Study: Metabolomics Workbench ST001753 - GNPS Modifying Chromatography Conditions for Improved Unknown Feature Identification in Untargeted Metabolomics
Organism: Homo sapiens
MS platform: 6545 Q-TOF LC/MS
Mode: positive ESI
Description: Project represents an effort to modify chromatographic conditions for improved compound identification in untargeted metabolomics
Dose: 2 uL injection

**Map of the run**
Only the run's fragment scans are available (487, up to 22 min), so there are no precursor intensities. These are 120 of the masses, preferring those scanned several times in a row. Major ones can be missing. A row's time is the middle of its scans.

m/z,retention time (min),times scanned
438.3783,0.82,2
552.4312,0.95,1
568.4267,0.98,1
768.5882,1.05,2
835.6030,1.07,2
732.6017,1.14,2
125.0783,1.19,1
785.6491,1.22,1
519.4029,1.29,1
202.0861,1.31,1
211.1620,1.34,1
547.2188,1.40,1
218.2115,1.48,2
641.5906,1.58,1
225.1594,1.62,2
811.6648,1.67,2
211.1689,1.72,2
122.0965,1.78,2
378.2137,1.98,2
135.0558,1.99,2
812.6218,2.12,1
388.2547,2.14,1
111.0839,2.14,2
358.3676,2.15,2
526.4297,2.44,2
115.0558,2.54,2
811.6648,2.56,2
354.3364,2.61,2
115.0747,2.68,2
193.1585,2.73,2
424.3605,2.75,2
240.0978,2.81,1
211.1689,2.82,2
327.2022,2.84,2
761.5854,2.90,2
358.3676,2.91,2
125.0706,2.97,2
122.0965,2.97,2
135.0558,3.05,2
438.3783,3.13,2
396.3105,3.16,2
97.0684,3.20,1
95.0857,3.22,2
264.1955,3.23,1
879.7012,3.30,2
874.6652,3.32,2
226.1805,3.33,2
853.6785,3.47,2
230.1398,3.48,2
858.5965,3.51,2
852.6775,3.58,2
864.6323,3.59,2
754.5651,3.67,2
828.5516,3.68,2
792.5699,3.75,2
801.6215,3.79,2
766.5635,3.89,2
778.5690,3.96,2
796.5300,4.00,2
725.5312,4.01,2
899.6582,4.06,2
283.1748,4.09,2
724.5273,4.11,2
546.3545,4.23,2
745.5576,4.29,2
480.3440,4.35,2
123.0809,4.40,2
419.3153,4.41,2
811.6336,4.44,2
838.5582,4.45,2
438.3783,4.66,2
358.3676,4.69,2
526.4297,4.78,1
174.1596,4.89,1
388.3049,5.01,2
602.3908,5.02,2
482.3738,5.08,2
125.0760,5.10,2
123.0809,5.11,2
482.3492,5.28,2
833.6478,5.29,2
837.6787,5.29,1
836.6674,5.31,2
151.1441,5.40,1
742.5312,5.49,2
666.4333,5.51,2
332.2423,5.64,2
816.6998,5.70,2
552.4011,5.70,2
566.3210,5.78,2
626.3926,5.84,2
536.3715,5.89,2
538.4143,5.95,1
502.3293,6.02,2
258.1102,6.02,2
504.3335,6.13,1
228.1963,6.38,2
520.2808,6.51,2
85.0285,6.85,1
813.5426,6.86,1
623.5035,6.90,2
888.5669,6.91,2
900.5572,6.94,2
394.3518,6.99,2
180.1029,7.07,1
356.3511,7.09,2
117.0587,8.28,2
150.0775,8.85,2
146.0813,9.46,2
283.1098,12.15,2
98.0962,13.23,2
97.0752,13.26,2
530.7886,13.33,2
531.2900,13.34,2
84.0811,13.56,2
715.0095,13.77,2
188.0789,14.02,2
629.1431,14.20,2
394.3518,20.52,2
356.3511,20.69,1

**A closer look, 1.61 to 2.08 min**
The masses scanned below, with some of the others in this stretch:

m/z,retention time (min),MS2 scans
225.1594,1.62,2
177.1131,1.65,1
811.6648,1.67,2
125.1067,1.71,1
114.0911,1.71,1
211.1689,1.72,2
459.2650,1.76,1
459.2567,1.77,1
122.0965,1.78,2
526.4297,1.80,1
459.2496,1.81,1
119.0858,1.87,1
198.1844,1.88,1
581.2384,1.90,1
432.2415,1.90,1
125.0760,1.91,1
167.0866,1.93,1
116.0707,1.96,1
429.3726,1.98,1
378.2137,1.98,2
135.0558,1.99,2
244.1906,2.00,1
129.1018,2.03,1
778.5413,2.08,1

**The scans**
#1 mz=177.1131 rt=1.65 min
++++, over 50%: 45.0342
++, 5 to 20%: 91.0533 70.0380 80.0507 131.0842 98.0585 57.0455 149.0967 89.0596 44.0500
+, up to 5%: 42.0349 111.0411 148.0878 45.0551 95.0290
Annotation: Tentative composition C8H17O4+. The call may need more than this one scan. Estimated probability 0.75.
Peak formulas, by exact mass:
45.0342 = C2H5O+
89.0596 = C4H9O2+
91.0533 = C7H7+
Structure candidates for C8H16O4 [M+H]+, most likely first:
0.31 12-Crown-4, C1COCCOCCOCCO1
0.21 Metaldehyde, CC1OC(C)OC(C)OC(C)O1
0.04 2,7-dimethyl-1,3,6,8-tetraoxecane, CC1OCCOC(C)OCCO1
0.03 2-methyl-1,3,6,9-tetraoxacycloundecane, CC1OCCOCCOCCO1
0.41 something else

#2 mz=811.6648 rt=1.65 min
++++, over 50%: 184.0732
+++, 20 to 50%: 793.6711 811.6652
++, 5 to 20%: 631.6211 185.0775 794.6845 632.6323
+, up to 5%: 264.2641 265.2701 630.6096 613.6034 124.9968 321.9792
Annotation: SM 42:3;O2, C47H91N2O6P, [M+H]+; sphingomyelin by its class-specific fragments.
Peak formulas, by exact mass:
184.0732 = C5H15NO4P+
632.6323 = C42H82NO2+
811.6652 = C47H92N2O6P+ precursor

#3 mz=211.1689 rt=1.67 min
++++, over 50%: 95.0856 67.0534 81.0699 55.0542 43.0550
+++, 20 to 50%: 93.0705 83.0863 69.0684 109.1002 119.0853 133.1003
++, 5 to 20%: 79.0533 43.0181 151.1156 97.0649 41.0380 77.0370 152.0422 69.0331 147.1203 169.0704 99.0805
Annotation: Tentatively the lipid FA 13:1;O (C13H24O3, [M+H-H2O]+). Estimated probability 0.68.
Peak formulas, by exact mass:
41.0380 = C3H5+
43.0181 = C2H3O+
43.0550 = C3H7+
55.0542 = C4H7+
67.0534 = C5H7+
69.0331 = C4H5O+
79.0533 = C6H7+
81.0699 = C6H9+
83.0863 = C6H11+
93.0705 = C7H9+
95.0856 = C7H11+
97.0649 = C6H9O+
99.0805 = C6H11O+
109.1002 = C8H13+
133.1003 = C10H13+

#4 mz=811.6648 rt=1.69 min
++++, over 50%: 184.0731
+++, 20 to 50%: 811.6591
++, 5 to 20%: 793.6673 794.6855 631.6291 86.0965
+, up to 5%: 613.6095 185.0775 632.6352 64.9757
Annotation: Fragments are those of a sphingomyelin. Mass fits SM 42:3;O2, C47H91N2O6P, as [M+H]+.
Peak formulas, by exact mass:
86.0965 = C5H12N+
184.0731 = C5H15NO4P+
811.6591 = C47H92N2O6P+ precursor

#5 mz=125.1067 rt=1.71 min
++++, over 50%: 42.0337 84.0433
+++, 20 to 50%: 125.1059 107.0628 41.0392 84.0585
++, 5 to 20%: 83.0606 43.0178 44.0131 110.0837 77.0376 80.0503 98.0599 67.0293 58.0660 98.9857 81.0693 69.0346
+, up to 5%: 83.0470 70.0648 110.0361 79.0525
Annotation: Tentative composition C7H13N2+. Estimated probability 0.69.
Peak formulas, by exact mass:
41.0392 = C3H5+
42.0337 = C2H4N+
58.0660 = C3H8N+
67.0293 = C3H3N2+
70.0648 = C4H8N+
80.0503 = C5H6N+
81.0693 = C6H9+
83.0606 = C4H7N2+
125.1059 = C7H13N2+ precursor

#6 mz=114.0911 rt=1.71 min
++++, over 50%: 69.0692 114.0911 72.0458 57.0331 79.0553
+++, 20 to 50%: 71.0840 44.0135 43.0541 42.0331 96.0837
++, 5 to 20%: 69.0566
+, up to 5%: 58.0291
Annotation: [M+H]+ of C6H11NO, probably Caprolactam, OC1=NCCCCC1. Estimated probability 0.78.
Peak formulas, by exact mass:
42.0331 = C2H4N+
43.0541 = C3H7+
44.0135 = CH2NO+
57.0331 = C3H5O+
69.0692 = C5H9+
79.0553 = C6H7+
114.0911 = C6H12NO+ precursor
Structure candidates for C6H11NO [M+H]+, most likely first:
0.78 Caprolactam, OC1=NCCCCC1
0.03 4-ethyl-3-methylazetidin-2-one, CCC1NC(=O)C1C
0.19 something else

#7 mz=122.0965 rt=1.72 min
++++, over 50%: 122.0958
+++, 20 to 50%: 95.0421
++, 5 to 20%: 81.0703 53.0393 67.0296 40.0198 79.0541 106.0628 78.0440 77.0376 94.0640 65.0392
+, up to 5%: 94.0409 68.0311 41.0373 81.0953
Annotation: Ion formula C8H12N+; adduct and structure open.

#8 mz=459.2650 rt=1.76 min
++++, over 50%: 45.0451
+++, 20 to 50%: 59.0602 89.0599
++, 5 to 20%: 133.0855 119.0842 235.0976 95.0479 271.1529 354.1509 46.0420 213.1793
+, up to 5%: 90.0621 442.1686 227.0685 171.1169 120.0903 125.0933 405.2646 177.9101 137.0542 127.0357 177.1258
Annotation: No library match. No confident formula. Low-mass fragments fit 89.0599 C4H9O2+, 59.0602 C2H7N2+. Often a marker: 89.0599 (polyethylene glycol unit); isomers are possible.

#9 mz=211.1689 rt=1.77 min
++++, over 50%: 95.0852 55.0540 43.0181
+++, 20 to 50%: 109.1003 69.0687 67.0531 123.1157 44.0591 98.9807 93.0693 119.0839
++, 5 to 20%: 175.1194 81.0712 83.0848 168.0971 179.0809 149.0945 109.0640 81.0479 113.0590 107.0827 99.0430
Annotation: C13H23O2+; most likely C13H22O2 as [M+H]+. No structure assigned. Estimated probability 0.96.
Peak formulas, by exact mass:
43.0181 = C2H3O+
55.0540 = C4H7+
67.0531 = C5H7+
69.0687 = C5H9+
83.0848 = C6H11+
93.0693 = C7H9+
95.0852 = C7H11+
99.0430 = C5H7O2+
109.0640 = C7H9O+
109.1003 = C8H13+
113.0590 = C6H9O2+
123.1157 = C9H15+

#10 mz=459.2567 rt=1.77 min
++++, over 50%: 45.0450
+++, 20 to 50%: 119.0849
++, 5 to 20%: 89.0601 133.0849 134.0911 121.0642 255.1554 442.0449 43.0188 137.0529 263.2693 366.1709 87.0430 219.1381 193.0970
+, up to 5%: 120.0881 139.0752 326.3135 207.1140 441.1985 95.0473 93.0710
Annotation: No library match. No confident formula. Low-mass fragments fit 119.0849 C9H11+, 89.0601 C4H9O2+, 87.0430 C4H7O2+, 43.0188 C2H3O+.

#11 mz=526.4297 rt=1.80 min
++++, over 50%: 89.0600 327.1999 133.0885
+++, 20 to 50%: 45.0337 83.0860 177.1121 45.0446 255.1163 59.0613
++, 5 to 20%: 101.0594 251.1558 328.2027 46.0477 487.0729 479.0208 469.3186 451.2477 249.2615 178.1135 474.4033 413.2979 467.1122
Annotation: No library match. No confident formula. Low-mass fragments fit 89.0600 C4H9O2+, 83.0860 C6H11+, 59.0613 C2H7N2+, 45.0337 C2H5O+. Often a marker: 89.0600 (polyethylene glycol unit); isomers are possible.

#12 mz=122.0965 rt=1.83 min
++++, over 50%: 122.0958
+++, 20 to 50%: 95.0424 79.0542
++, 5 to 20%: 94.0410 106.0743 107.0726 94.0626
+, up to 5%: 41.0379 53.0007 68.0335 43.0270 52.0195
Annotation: C8H12N+; most likely C8H11N as [M+H]+. No structure assigned.

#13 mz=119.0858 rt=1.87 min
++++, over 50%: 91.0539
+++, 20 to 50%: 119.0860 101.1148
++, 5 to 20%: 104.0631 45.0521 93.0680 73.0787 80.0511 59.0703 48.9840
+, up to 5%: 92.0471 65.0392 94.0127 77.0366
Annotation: Ion formula C9H11+; adduct and structure open. Estimated probability 0.97.
Peak formulas, by exact mass:
65.0392 = C5H5+
91.0539 = C7H7+
104.0631 = C8H8+•
119.0860 = C9H11+ precursor

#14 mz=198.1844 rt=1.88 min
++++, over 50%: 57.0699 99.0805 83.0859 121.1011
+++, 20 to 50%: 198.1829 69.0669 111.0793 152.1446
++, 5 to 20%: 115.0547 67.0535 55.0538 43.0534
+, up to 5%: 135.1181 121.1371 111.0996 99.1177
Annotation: Ion formula C12H24NO+; adduct and structure open. Estimated probability 0.95.
Peak formulas, by exact mass:
43.0534 = C3H7+
55.0538 = C4H7+
57.0699 = C4H9+
67.0535 = C5H7+
83.0859 = C6H11+
99.0805 = C6H11O+
111.0793 = C7H11O+
121.1011 = C9H13+
198.1829 = C12H24NO+ precursor

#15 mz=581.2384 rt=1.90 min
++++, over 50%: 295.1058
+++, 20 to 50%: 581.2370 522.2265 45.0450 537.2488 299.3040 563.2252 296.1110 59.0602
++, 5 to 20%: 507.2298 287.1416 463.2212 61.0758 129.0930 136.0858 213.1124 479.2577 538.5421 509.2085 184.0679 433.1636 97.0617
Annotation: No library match. Tentative formulas, best first: C25H37N6O8S+, score 0.10. Losses from the precursor: H2O to 563.2252, CO2 to 537.2488. Low-mass fragments fit 61.0758 C2H9N2+, 59.0602 C2H7N2+.

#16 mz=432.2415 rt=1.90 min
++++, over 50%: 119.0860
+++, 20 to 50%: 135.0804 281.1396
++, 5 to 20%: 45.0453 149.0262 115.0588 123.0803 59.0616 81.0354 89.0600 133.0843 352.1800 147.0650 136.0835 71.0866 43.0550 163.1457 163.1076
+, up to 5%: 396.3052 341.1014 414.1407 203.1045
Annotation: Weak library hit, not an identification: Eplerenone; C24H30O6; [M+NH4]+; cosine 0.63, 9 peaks. No confident formula. Low-mass fragments fit 119.0860 C9H11+, 89.0600 C4H9O2+, 71.0866 C5H11+, 43.0550 C3H7+.

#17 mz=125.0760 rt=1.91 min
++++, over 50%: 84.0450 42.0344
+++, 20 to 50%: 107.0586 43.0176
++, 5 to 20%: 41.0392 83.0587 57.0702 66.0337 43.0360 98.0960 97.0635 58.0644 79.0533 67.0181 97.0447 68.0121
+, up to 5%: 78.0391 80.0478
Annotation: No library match. No confident formula.

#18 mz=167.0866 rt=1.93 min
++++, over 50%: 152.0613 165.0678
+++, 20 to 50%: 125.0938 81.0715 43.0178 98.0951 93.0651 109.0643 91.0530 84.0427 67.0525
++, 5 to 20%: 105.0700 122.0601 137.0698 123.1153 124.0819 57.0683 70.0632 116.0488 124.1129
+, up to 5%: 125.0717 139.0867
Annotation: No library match. No confident formula.

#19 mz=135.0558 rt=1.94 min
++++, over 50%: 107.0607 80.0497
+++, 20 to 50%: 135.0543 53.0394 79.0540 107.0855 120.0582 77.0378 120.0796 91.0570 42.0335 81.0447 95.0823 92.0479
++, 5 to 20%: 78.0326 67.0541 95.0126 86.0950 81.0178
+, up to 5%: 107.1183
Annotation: C7H7N2O+; most likely C7H6N2O as [M+H]+. No structure assigned. Estimated probability 0.91.
Peak formulas, by exact mass:
42.0335 = C2H4N+
53.0394 = C4H5+
67.0541 = C5H7+
77.0378 = C6H5+
78.0326 = C5H4N+
79.0540 = C6H7+
80.0497 = C5H6N+
81.0447 = C4H5N2+
107.0607 = C6H7N2+
135.0543 = C7H7N2O+ precursor
Structure candidates for C7H6N2O [M+H]+, most likely first:
0.21 1,2-dihydroindazol-3-one, O=c1[nH][nH]c2ccccc12
0.79 something else

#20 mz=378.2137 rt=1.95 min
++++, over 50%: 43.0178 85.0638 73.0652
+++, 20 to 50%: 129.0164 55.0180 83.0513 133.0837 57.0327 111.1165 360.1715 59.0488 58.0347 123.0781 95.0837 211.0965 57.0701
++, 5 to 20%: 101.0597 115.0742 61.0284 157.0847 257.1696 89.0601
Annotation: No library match. No confident formula. Low-mass fragments fit 111.1165 C8H15+, 89.0601 C4H9O2+, 73.0652 C4H9O+, 61.0284 C2H5O2+, 59.0488 C3H7O+, 57.0701 C4H9+, 57.0327 C3H5O+, 55.0180 C3H3O+, 43.0178 C2H3O+.

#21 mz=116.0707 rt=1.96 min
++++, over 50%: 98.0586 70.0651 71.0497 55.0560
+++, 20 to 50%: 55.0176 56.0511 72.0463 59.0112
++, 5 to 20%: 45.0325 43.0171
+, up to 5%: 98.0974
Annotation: Tentative composition C5H10NO2+. Another ion of the same compound would help confirm this.

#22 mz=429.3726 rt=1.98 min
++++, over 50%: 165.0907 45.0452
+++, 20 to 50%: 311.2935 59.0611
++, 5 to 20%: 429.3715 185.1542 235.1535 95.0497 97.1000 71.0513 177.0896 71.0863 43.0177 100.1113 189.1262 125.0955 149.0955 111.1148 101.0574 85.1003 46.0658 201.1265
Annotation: Tentative composition C29H49O2+. Estimated probability 0.86.
Peak formulas, by exact mass:
43.0177 = C2H3O+
71.0863 = C5H11+
85.1003 = C6H13+
95.0497 = C6H7O+
97.1000 = C7H13+
125.0955 = C8H13O+
149.0955 = C10H13O+
165.0907 = C10H13O2+
177.0896 = C11H13O2+
185.1542 = C11H21O2+
189.1262 = C13H17O+
201.1265 = C14H17O+
311.2935 = C20H39O2+
429.3715 = C29H49O2+ precursor

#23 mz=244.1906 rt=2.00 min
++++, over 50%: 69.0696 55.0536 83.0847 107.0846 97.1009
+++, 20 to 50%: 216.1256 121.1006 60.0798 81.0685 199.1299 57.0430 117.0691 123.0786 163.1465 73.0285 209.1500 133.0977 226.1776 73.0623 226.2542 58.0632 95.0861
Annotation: C13H26NO3+; most likely C13H25NO3 as [M+H]+. No structure assigned. Estimated probability 0.78.
Peak formulas, by exact mass:
55.0536 = C4H7+
60.0798 = C3H10N+
69.0696 = C5H9+
73.0285 = C3H5O2+
81.0685 = C6H9+
83.0847 = C6H11+
95.0861 = C7H11+
97.1009 = C7H13+
107.0846 = C8H11+
117.0691 = C9H9+
121.1006 = C9H13+

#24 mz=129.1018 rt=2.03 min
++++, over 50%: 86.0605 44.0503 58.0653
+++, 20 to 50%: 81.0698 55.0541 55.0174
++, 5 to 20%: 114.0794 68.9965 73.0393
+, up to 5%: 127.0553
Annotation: C6H13N2O+; most likely C6H12N2O as [M+H]+. No structure assigned. Estimated probability 0.88.
Peak formulas, by exact mass:
44.0503 = C2H6N+
55.0174 = C3H3O+
55.0541 = C4H7+
58.0653 = C3H8N+
73.0393 = C2H5N2O+
86.0605 = C4H8NO+
Structure candidates for C6H12N2O [M+H]+, most likely first:
0.11 N-(1-methylpiperidin-4-ylidene)hydroxylamine, CN1CCC(=NO)CC1
0.05 1,3-dimethyl-1,3-diazinan-4-one, CN1CCC(=O)N(C)C1
0.03 N-[2-(aziridin-1-yl)ethyl]acetamide, CC(=O)NCCN1CC1
0.81 something else

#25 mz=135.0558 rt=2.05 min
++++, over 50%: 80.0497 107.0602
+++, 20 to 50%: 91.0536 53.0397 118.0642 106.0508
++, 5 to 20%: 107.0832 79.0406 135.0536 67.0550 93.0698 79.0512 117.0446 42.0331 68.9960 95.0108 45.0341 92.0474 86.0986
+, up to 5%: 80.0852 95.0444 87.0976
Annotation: C7H7N2O+; most likely C7H6N2O as [M+H]+. No structure assigned. Estimated probability 0.83.
Peak formulas, by exact mass:
42.0331 = C2H4N+
53.0397 = C4H5+
67.0550 = C5H7+
79.0406 = C5H5N+•
80.0497 = C5H6N+
107.0602 = C6H7N2+
117.0446 = C7H5N2+
135.0536 = C7H7N2O+ precursor

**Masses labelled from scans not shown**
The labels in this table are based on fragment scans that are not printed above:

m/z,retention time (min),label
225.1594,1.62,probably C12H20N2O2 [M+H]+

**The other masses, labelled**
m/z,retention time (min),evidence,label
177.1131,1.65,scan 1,tentatively C8H17O4+
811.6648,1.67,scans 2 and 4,"SM 42:3;O2, C47H91N2O6P [M+H]+"
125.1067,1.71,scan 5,tentatively C7H13N2+
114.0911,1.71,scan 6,"likely Caprolactam, C6H11NO [M+H]+, usually a lab contaminant"
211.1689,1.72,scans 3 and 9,"tentatively FA 13:1;O, C13H24O3 [M+H-H2O]+"
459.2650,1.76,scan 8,unknown
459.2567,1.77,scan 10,unknown
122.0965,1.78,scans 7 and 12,probably C8H11N [M+H]+
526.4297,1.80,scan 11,unknown
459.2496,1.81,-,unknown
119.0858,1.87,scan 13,C9H11+
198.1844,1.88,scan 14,C12H24NO+
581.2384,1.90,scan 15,unknown
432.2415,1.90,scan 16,unknown
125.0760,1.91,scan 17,unknown
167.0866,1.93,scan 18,unknown
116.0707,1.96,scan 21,tentatively C5H10NO2+
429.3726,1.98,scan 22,tentatively C29H49O2+
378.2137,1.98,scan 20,unknown
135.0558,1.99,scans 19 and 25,probably C7H6N2O [M+H]+
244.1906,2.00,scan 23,probably C13H25NO3 [M+H]+
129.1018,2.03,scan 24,probably C6H12N2O [M+H]+
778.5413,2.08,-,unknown